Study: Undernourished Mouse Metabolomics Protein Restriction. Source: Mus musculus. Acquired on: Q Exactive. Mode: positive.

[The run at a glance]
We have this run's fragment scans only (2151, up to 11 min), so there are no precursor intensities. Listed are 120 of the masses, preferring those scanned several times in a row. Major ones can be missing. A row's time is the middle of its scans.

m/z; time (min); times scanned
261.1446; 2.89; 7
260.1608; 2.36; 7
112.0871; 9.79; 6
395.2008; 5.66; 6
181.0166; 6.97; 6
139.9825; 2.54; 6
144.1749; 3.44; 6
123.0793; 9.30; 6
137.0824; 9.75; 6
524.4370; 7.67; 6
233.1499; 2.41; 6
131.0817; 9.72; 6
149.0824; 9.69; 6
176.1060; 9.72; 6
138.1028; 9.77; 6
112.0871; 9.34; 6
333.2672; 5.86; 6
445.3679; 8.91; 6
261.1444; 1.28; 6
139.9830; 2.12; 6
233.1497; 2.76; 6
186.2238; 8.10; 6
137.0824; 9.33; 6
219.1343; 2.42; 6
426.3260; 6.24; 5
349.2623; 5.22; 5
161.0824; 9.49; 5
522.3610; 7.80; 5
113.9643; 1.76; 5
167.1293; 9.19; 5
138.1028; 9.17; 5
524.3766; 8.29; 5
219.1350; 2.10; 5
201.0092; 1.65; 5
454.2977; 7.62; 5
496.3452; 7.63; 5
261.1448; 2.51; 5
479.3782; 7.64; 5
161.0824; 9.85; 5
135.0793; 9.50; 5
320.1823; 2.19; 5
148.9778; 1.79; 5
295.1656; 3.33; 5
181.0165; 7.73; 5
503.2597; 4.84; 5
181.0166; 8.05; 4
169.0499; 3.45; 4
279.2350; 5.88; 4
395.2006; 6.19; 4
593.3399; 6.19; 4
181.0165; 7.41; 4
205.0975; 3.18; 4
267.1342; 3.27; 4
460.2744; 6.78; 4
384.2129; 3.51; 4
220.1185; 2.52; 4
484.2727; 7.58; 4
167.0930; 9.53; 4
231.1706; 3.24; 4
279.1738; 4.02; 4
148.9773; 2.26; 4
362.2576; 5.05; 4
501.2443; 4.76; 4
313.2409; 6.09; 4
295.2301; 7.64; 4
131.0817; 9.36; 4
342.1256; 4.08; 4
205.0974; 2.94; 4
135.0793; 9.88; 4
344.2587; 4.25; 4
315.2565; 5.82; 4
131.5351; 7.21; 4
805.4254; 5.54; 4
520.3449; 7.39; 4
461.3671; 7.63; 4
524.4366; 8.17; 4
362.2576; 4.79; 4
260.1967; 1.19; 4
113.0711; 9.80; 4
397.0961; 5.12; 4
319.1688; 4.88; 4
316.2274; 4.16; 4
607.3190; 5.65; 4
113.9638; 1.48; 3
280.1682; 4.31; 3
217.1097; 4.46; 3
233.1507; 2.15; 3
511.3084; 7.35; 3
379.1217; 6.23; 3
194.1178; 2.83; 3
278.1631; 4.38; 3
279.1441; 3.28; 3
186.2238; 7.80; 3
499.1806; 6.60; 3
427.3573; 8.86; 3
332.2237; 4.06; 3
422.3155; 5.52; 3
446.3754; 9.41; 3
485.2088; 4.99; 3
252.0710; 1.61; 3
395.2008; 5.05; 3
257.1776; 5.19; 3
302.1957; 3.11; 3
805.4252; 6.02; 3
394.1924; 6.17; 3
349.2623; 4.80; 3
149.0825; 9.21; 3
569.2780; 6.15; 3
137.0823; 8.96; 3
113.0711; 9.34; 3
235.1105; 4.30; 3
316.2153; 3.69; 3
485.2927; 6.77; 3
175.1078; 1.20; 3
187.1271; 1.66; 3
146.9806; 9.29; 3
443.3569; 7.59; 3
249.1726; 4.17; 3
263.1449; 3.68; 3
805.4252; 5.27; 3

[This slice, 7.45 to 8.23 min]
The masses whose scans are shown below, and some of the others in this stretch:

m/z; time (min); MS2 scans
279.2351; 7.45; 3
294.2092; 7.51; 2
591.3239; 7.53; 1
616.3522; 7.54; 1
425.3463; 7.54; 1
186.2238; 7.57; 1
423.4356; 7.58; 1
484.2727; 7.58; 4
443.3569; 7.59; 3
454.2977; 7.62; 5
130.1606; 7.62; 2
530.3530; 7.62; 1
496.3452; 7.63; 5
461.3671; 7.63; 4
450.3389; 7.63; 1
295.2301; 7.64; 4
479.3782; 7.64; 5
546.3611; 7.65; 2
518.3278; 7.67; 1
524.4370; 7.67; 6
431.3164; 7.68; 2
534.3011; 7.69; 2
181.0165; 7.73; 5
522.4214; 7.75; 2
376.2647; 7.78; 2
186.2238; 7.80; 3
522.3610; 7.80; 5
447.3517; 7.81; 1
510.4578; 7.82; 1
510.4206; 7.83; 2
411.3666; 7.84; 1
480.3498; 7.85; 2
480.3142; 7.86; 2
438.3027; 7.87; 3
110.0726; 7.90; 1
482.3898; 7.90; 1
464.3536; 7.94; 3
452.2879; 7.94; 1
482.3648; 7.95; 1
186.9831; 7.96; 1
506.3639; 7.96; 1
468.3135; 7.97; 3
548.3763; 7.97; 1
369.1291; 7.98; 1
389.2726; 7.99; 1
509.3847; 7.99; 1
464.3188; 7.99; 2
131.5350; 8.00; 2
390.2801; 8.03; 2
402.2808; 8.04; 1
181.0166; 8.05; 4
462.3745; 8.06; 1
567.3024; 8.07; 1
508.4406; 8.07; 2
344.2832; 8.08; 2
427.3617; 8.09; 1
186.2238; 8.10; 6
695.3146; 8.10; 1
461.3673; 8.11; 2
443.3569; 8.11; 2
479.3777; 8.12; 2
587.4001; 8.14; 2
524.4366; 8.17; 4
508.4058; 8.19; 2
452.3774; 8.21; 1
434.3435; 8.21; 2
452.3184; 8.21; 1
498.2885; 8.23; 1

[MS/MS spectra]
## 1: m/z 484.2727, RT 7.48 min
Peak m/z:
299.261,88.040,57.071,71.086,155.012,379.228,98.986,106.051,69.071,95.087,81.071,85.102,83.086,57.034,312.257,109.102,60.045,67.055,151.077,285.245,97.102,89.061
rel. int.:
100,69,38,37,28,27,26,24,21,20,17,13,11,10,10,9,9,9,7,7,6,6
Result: C25H42NO6S+; most likely C25H41NO6S as [M+H]+. No structure assigned. This scan alone may not settle the call. Confidence 0.77.
Fragment ions: 57.034: C3H5O+; 57.071: C4H9+; 60.045: C2H6NO+; 67.055: C5H7+; 69.071: C5H9+; 71.086: C5H11+; 81.071: C6H9+; 83.086: C6H11+; 85.102: C6H13+; 88.040: C3H6NO2+; 95.087: C7H11+; 97.102: C7H13+; 106.051: C3H8NO3+; 109.102: C8H13+; 299.261: C21H33N+•
Ranked candidates for C25H41NO6S [M+H]+: Cc1c(O)cc2c(c1C)OC(C)(CCCC(C)CCCC(C)C(=O)NCCS(=O)(=O)O)CC2 (in silico), p=0.14; not listed, p=0.86

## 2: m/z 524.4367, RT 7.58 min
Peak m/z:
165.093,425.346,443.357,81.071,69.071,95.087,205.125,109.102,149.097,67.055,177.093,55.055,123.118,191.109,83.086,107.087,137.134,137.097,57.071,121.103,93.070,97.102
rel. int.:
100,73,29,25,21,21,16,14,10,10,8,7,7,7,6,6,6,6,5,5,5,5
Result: Low-mass fragments fit 137.097 C9H13O+, 107.087 C8H11+, 95.087 C7H11+, 83.086 C6H11+, 81.071 C6H9+, 69.071 C5H9+, 67.055 C5H7+, 57.071 C4H9+, 55.055 C4H7+.

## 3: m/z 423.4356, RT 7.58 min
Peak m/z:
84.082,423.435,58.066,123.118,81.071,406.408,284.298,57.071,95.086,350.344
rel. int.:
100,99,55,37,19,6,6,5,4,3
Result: Low-mass fragments fit 84.082 C5H10N+, 81.071 C6H9+, 58.066 C3H8N+. Often a marker: 84.082 (lysine or pipecolate immonium); isomers are possible.

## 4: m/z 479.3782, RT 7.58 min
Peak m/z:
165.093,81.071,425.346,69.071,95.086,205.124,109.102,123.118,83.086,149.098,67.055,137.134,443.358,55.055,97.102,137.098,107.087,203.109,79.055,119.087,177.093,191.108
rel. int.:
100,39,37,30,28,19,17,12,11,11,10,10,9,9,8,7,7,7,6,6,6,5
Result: Mass differences fit 3 H2O to 425.346. Low-mass fragments fit 119.087 C9H11+, 109.102 C8H13+, 95.086 C7H11+, 83.086 C6H11+, 81.071 C6H9+, 79.055 C6H7+, 69.071 C5H9+, 67.055 C5H7+, 55.055 C4H7+.

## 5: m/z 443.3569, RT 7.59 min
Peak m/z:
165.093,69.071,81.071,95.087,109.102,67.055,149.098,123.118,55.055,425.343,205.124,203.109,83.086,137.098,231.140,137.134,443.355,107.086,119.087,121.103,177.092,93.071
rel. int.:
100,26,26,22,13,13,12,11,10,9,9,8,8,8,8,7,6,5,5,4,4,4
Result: Low-mass fragments fit 107.086 C8H11+, 95.087 C7H11+, 83.086 C6H11+, 81.071 C6H9+, 69.071 C5H9+, 67.055 C5H7+, 55.055 C4H7+.

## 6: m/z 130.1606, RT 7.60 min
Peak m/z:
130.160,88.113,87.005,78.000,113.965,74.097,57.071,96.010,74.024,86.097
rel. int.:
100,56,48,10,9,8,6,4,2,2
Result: Mass differences fit C3H6 to 88.113, C4H8 to 74.097. Low-mass fragments fit 88.113 C5H14N+, 74.097 C4H12N+, 57.071 C4H9+.

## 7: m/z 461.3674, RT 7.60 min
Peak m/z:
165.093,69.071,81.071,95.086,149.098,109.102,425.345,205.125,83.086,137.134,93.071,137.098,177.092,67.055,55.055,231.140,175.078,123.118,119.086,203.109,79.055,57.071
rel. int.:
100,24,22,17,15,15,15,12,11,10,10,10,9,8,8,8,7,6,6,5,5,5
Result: Mass differences fit 2 H2O to 425.345. Low-mass fragments fit 119.086 C9H11+, 109.102 C8H13+, 95.086 C7H11+, 93.071 C7H9+, 83.086 C6H11+, 81.071 C6H9+, 69.071 C5H9+, 67.055 C5H7+, 55.055 C4H7+.

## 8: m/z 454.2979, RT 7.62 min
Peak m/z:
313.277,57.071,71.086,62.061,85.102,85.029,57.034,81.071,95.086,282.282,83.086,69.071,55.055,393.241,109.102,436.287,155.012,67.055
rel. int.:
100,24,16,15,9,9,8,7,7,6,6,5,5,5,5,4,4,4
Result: Candidate ion formulas, none certain: C28H40NO4+, score 0.69. The first would be C28H39NO4 as [M+H]+. Under C28H40NO4+: fragments: 436.287 C28H38NO3+, 393.241 C26H33O3+, 109.102 C8H13+, 95.086 C7H11+, 85.102 C6H13+, 85.029 C4H5O2+, 83.086 C6H11+, 81.071 C6H9+, 71.086 C5H11+, 69.071 C5H9+, 62.061 C2H8NO+, 57.071 C4H9+, 57.034 C3H5O+, 55.055 C4H7+.

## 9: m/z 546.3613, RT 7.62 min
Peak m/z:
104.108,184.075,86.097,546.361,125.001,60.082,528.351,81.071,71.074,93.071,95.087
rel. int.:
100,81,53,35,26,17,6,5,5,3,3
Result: Low-mass fragments fit 104.108 C5H14NO+, 86.097 C5H12N+, 60.082 C3H10N+. Often a marker: 104.108 (choline); isomers are possible.

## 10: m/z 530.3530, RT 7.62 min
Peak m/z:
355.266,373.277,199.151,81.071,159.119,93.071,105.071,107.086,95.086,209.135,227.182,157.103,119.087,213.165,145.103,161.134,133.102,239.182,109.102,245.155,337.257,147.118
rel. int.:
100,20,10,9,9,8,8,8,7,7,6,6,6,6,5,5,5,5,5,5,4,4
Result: Low-mass fragments fit 133.102 C10H13+, 119.087 C9H11+, 107.086 C8H11+, 105.071 C8H9+, 95.086 C7H11+, 93.071 C7H9+, 81.071 C6H9+.

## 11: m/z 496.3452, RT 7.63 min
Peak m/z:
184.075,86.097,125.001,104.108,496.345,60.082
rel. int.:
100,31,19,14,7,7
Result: Low-mass fragments fit 104.108 C5H14NO+, 86.097 C5H12N+, 60.082 C3H10N+.

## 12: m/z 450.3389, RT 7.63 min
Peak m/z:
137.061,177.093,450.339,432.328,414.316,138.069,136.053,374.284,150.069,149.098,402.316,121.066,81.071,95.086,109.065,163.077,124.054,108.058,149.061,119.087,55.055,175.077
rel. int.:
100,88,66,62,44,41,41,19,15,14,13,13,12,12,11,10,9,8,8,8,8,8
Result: Mass differences fit H2O to 432.328, 2 H2O to 414.316. Low-mass fragments fit 119.087 C9H11+, 109.065 C7H9O+, 95.086 C7H11+, 81.071 C6H9+, 55.055 C4H7+.

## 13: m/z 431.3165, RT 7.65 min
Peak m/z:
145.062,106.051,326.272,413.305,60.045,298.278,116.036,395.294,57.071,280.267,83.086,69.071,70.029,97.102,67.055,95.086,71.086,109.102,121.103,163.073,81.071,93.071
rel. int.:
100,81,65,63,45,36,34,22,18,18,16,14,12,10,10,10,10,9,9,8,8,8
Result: Best ion formula, uncertain: C27H43O4+. This spectrum alone may not be enough to confirm it. Some main peaks are unassigned, so the spectrum may be mixed.

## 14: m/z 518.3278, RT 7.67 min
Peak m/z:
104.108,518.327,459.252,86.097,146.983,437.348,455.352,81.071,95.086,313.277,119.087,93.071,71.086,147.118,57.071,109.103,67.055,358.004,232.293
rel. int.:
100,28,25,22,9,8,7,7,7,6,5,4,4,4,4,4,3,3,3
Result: Mass differences fit C3H9N to 459.252. Low-mass fragments fit 119.087 C9H11+, 104.108 C5H14NO+, 95.086 C7H11+, 86.097 C5H12N+, 81.071 C6H9+. Often a marker: 104.108 (choline), 86.097 (leucine or isoleucine immonium); isomers are possible.

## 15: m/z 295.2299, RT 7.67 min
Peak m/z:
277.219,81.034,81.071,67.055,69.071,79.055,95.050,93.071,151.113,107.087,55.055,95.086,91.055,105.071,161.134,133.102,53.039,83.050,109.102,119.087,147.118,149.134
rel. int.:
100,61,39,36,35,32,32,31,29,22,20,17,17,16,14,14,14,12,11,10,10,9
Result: Mass differences fit H2O to 277.219. Low-mass fragments fit 95.086 C7H11+, 95.050 C6H7O+, 93.071 C7H9+, 91.055 C7H7+, 83.050 C5H7O+, 81.071 C6H9+, 81.034 C5H5O+, 79.055 C6H7+, 69.071 C5H9+, 67.055 C5H7+, 55.055 C4H7+, 53.039 C4H5+. Often a marker: 91.055 (benzyl or tropylium); isomers are possible.

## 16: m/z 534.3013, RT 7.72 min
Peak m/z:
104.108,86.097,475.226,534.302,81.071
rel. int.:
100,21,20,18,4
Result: Mass differences fit C3H9N to 475.226. Low-mass fragments fit 104.108 C5H14NO+, 86.097 C5H12N+. Often a marker: 104.108 (choline), 86.097 (leucine or isoleucine immonium); isomers are possible.

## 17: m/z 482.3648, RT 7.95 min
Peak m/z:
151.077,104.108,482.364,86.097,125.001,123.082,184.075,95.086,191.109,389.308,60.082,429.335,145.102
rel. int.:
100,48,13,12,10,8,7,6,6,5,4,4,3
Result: A weak lead: LPC O-16:0, C24H52NO6P, [M+H]+. Confidence 0.55.
Fragment ions: 60.082: C3H10N+; 86.097: C5H12N+; 95.086: C7H11+; 104.108: C5H14NO+; 482.364: C24H53NO6P+ precursor

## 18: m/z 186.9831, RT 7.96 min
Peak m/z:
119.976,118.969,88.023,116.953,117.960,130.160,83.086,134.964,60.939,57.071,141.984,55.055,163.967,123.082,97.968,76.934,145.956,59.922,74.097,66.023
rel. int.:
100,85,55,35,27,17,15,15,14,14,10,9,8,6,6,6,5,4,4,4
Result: Likely inorganic or metal-containing ion. Confidence 0.80.

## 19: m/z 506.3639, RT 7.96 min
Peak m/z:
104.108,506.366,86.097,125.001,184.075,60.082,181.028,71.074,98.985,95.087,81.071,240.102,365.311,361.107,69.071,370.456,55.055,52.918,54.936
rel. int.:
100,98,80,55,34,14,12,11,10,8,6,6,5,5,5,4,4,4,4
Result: Low-mass fragments fit 104.108 C5H14NO+, 95.087 C7H11+, 86.097 C5H12N+, 81.071 C6H9+, 60.082 C3H10N+. Often a marker: 104.108 (choline); isomers are possible.

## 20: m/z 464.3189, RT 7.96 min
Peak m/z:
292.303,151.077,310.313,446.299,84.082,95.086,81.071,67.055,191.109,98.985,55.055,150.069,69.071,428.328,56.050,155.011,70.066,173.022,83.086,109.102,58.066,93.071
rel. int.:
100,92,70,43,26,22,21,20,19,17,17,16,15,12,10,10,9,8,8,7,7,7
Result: Low-mass fragments fit 95.086 C7H11+, 93.071 C7H9+, 84.082 C5H10N+, 83.086 C6H11+, 81.071 C6H9+, 70.066 C4H8N+, 69.071 C5H9+, 67.055 C5H7+, 58.066 C3H8N+, 56.050 C3H6N+, 55.055 C4H7+. Often a marker: 84.082 (lysine or pipecolate immonium); isomers are possible.

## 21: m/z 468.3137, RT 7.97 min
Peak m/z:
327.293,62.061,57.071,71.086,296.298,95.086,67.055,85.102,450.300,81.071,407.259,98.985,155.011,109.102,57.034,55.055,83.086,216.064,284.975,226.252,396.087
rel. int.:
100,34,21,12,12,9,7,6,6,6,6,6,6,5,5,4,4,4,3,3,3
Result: A weak lead: FA 20:4 amide of tyrosine, C29H41NO4, [M+H]+. This scan alone may not settle the call. Confidence 0.51.
Fragment ions: 55.055: C4H7+; 57.034: C3H5O+; 57.071: C4H9+; 62.061: C2H8NO+; 67.055: C5H7+; 71.086: C5H11+; 81.071: C6H9+; 85.102: C6H13+; 95.086: C7H11+; 327.293: C23H37N+•; 407.259: C27H35O3+ (C2H7NO lost); 450.300: C29H40NO3+ (H2O lost)

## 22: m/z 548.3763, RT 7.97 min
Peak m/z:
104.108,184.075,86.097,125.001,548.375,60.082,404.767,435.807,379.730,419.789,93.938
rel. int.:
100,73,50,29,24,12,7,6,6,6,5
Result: Low-mass fragments fit 104.108 C5H14NO+, 86.097 C5H12N+, 60.082 C3H10N+. Often a marker: 104.108 (choline); isomers are possible.

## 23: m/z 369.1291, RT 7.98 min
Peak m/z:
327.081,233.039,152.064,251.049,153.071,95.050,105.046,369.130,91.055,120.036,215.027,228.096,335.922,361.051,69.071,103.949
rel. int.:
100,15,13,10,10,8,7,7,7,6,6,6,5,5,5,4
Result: Mass differences fit C3H6 to 327.081. Low-mass fragments fit 153.071 C12H9+, 95.050 C6H7O+, 91.055 C7H7+.

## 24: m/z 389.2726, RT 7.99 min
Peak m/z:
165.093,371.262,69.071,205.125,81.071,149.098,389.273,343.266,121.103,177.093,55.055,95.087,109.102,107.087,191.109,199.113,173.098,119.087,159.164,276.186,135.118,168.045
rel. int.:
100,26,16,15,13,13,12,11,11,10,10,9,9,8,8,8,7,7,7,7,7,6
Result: Mass differences fit H2O to 371.262, CH2O2 to 343.266. Low-mass fragments fit 109.102 C8H13+, 107.087 C8H11+, 95.087 C7H11+, 81.071 C6H9+, 69.071 C5H9+, 55.055 C4H7+.

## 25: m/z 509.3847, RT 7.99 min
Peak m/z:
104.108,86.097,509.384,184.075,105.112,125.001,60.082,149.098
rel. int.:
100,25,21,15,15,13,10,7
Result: Low-mass fragments fit 104.108 C5H14NO+, 86.097 C5H12N+, 60.082 C3H10N+. Often a marker: 104.108 (choline); isomers are possible.

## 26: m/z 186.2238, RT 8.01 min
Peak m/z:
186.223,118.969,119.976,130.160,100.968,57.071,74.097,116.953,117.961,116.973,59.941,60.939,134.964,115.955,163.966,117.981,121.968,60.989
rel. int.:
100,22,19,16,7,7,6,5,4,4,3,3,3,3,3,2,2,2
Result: Mass differences fit C4H8 to 130.160. Low-mass fragments fit 74.097 C4H12N+, 57.071 C4H9+.

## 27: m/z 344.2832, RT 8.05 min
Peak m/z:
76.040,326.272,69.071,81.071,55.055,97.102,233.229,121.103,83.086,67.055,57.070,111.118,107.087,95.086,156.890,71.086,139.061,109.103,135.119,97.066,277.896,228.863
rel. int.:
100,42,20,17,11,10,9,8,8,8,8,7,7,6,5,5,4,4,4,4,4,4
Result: Mass differences fit H2O to 326.272. Low-mass fragments fit 111.118 C8H15+, 107.087 C8H11+, 97.102 C7H13+, 95.086 C7H11+, 83.086 C6H11+, 81.071 C6H9+, 76.040 C2H6NO2+, 69.071 C5H9+, 67.055 C5H7+, 57.070 C4H9+, 55.055 C4H7+.

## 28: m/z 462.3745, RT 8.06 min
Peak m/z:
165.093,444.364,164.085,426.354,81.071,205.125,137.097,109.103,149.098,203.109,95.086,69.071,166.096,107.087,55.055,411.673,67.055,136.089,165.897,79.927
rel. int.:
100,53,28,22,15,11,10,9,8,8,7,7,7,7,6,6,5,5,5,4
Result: Mass differences fit H2O to 444.364, 2 H2O to 426.354. Low-mass fragments fit 137.097 C9H13O+, 107.087 C8H11+, 95.086 C7H11+, 81.071 C6H9+, 69.071 C5H9+, 67.055 C5H7+, 55.055 C4H7+.

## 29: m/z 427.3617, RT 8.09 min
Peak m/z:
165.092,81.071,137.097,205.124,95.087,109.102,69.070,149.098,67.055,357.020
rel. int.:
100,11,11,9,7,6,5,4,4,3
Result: Low-mass fragments fit 109.102 C8H13+, 81.071 C6H9+, 69.070 C5H9+.

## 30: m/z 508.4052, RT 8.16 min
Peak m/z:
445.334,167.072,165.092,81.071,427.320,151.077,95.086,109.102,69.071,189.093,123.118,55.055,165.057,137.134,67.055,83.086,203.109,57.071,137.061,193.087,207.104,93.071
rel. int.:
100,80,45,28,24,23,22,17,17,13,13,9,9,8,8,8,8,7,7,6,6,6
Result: Low-mass fragments fit 123.118 C9H15+, 109.102 C8H13+, 95.086 C7H11+, 93.071 C7H9+, 83.086 C6H11+, 81.071 C6H9+, 69.071 C5H9+, 67.055 C5H7+, 57.071 C4H9+, 55.055 C4H7+.

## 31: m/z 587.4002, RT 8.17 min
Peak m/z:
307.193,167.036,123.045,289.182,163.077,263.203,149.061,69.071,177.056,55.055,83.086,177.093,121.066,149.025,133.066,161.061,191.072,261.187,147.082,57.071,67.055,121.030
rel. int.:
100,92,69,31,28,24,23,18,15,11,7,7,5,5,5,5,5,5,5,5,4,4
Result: Low-mass fragments fit 83.086 C6H11+, 69.071 C5H9+, 55.055 C4H7+.

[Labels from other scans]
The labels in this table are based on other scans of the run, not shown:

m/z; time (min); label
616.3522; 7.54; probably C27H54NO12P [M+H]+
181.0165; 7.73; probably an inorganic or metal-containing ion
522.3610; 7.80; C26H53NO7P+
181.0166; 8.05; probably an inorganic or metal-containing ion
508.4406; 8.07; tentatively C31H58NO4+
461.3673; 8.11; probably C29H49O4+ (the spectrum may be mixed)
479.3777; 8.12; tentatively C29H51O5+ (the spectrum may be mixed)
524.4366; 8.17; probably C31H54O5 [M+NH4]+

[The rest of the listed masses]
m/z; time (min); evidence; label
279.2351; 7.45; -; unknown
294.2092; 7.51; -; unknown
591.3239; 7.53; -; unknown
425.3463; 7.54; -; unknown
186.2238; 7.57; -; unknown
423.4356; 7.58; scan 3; unknown
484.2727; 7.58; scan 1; probably C25H41NO6S [M+H]+
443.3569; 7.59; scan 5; unknown
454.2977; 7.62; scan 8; unknown
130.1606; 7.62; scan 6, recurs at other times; unknown (perhaps background, or a peak's tail)
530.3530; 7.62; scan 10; unknown
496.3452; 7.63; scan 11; unknown
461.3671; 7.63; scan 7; unknown
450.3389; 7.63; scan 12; unknown
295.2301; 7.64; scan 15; unknown
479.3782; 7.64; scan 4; unknown
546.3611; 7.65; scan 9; unknown
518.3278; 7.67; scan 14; unknown
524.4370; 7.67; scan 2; unknown
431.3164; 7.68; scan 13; tentatively C27H43O4+ (the spectrum may be mixed)
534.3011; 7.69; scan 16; unknown
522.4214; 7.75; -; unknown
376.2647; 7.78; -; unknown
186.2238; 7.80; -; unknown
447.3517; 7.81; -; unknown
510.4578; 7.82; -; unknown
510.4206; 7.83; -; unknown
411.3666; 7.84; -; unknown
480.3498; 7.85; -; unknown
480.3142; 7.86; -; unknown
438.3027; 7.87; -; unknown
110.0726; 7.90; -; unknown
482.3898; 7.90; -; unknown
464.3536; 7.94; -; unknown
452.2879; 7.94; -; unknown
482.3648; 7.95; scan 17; tentatively LPC O-16:0, C24H52NO6P [M+H]+
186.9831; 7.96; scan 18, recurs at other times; probably an inorganic or metal-containing ion (perhaps background, or a peak's tail)
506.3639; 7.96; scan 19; unknown
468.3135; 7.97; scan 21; tentatively FA 20:4 amide of tyrosine, C29H41NO4 [M+H]+
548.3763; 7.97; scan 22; unknown
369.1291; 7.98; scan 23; unknown
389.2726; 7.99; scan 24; unknown
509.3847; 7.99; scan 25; unknown
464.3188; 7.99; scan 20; unknown
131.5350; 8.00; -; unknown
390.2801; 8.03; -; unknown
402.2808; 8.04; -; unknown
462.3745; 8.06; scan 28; unknown
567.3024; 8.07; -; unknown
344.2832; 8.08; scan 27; unknown
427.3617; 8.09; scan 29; unknown
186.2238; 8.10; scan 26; unknown
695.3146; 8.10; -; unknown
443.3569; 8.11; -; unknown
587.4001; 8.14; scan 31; unknown
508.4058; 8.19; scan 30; unknown
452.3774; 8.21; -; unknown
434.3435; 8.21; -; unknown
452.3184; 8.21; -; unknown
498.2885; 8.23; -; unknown